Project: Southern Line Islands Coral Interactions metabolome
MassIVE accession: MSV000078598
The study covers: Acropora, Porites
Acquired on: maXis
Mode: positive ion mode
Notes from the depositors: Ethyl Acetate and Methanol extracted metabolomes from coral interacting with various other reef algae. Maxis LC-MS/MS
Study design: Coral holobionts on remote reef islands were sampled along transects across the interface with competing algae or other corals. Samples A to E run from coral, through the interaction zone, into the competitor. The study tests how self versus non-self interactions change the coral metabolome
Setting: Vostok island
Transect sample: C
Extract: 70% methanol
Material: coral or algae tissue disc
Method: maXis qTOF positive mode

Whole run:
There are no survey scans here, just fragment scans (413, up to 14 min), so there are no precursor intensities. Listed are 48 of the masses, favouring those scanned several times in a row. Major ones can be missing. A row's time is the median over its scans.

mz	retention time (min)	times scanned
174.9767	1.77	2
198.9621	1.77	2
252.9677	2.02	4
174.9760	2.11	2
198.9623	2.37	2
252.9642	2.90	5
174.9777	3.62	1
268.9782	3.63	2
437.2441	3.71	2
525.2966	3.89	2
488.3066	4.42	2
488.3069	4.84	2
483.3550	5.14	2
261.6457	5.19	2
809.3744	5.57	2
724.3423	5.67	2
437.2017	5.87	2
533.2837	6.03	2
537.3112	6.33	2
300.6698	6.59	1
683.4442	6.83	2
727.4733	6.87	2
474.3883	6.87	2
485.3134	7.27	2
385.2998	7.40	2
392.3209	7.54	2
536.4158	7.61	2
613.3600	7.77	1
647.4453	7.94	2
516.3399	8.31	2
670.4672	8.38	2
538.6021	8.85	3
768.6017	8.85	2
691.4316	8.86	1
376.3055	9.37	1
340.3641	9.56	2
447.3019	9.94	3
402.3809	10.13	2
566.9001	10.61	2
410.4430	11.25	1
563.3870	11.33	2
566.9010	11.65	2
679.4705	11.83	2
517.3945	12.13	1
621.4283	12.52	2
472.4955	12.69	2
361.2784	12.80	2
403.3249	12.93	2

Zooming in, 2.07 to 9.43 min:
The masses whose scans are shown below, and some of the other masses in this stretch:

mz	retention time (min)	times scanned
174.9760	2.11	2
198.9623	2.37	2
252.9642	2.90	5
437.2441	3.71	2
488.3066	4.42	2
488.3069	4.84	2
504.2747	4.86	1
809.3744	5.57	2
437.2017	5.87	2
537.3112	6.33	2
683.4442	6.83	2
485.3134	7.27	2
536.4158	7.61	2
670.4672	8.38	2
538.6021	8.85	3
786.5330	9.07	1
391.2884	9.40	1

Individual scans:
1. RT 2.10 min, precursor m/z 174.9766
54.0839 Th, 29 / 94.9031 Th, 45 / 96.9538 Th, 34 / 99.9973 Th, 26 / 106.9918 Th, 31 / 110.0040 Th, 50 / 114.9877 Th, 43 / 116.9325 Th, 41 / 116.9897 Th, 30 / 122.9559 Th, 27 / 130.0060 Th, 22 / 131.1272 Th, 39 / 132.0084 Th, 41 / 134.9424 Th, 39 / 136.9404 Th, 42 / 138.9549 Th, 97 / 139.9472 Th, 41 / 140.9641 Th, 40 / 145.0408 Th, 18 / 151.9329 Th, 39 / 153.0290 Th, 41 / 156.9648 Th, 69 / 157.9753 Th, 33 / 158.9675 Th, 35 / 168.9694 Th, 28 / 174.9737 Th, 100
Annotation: Reads as inorganic or metal-containing ion. This scan alone may not settle the call. Estimated probability 0.75.

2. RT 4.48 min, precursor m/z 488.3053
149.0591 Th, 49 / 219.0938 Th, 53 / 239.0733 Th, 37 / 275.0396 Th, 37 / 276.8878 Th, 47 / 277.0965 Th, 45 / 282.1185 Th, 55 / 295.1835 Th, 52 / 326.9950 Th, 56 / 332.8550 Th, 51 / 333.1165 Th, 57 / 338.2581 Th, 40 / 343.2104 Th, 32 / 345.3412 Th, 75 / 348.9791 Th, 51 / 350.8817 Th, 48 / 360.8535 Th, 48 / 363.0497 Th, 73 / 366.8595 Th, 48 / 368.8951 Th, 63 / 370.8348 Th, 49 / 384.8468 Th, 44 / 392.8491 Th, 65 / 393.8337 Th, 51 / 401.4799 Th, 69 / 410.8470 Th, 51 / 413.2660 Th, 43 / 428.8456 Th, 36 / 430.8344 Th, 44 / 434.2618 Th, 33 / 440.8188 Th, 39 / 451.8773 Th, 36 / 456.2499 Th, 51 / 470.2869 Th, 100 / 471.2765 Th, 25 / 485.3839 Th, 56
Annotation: Tentative composition C26H43NNaO6+. This ion alone may not settle the call. Some main peaks are unassigned, so the spectrum may be mixed.

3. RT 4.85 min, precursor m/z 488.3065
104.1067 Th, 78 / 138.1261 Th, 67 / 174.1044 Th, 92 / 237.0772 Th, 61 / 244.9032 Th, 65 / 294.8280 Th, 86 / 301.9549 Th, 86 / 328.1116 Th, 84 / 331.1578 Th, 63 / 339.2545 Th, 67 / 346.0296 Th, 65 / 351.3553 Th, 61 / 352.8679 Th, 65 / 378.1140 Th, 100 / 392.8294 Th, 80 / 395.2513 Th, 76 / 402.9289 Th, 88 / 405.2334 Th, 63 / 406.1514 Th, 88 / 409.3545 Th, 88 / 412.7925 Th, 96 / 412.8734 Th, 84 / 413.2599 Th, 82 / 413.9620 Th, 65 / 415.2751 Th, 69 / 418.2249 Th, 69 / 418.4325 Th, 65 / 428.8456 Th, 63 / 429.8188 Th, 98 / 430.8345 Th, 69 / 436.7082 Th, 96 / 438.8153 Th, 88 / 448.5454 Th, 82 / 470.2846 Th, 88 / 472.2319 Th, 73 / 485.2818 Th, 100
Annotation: Tentative composition C26H43NNaO6+. This ion alone may not settle the call.

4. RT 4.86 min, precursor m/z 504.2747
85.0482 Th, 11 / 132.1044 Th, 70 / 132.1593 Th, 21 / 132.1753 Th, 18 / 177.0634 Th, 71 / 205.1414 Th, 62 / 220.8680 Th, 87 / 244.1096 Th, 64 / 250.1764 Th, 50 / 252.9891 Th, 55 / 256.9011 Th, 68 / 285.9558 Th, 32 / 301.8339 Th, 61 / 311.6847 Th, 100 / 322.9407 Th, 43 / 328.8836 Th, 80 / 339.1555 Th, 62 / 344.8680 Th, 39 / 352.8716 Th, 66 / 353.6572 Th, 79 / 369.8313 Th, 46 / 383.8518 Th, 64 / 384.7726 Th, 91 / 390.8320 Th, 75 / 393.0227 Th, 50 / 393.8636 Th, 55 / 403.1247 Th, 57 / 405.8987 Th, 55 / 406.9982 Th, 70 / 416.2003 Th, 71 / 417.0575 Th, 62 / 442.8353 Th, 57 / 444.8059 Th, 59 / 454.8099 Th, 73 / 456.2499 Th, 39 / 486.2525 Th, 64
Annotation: Tentative composition C26H43KNO6+. This ion alone may not settle the call. Some main peaks are unassigned, so the spectrum may be mixed.

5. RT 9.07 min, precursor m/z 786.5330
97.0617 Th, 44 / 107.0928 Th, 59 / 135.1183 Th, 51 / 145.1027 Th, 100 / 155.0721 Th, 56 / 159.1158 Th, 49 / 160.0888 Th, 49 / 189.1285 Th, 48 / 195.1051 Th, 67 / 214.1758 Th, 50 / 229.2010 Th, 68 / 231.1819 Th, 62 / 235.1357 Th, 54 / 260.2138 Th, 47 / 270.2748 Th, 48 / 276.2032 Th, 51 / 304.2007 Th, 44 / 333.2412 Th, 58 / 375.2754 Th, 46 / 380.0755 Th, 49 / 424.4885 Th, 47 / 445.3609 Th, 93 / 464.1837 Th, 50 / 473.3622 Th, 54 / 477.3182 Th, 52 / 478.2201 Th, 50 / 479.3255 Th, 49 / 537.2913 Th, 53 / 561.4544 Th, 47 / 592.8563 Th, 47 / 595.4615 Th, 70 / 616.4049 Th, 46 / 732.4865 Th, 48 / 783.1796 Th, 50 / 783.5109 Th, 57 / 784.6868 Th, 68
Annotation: Tentative composition C42H77NO10P+. Estimated probability 0.56.
Peaks: 135.1183 = C10H15+; 145.1027 = C11H13+; 159.1158 = C12H15+; 189.1285 = C13H17O+; 304.2007 = C15H31NO3P+; 333.2412 = C21H33O3+; 375.2754 = C20H39O6+; 424.4885 = C29H62N+; 473.3622 = C30H49O4+; 478.2201 = C21H37NO9P+; 732.4865 = C38H71NO10P+

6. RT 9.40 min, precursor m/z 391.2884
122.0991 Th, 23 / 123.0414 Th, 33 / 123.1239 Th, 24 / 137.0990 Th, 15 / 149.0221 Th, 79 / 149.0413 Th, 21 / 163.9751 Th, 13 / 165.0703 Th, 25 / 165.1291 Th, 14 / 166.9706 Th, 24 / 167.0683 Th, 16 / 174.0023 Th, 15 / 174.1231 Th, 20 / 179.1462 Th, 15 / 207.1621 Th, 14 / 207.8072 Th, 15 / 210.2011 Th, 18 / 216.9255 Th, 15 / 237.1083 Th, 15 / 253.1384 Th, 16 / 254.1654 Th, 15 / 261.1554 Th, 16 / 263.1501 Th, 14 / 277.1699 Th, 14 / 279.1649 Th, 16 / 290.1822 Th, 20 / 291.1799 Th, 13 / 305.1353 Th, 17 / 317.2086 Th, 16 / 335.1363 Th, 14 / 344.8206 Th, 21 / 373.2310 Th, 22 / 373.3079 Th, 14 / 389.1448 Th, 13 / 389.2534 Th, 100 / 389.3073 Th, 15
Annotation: Tentative composition C24H39O4+. This scan alone may not settle the call. Some main peaks are unassigned, so the spectrum may be mixed.

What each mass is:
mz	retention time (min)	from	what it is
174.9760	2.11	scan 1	probably an inorganic or metal-containing ion
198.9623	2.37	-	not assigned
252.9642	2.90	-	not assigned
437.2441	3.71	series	likely an ethoxylated polymer, in a series 44.026 Da apart in neutral mass
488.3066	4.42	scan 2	tentatively C26H43NNaO6+ (the spectrum may be mixed)
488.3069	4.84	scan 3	tentatively C26H43NNaO6+
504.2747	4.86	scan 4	tentatively C26H43KNO6+ (the spectrum may be mixed)
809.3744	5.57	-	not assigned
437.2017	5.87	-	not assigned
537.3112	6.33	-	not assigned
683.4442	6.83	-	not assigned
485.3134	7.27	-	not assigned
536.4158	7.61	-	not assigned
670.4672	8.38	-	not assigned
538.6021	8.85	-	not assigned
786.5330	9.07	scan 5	tentatively C42H77NO10P+
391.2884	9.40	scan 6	tentatively C24H39O4+ (the spectrum may be mixed)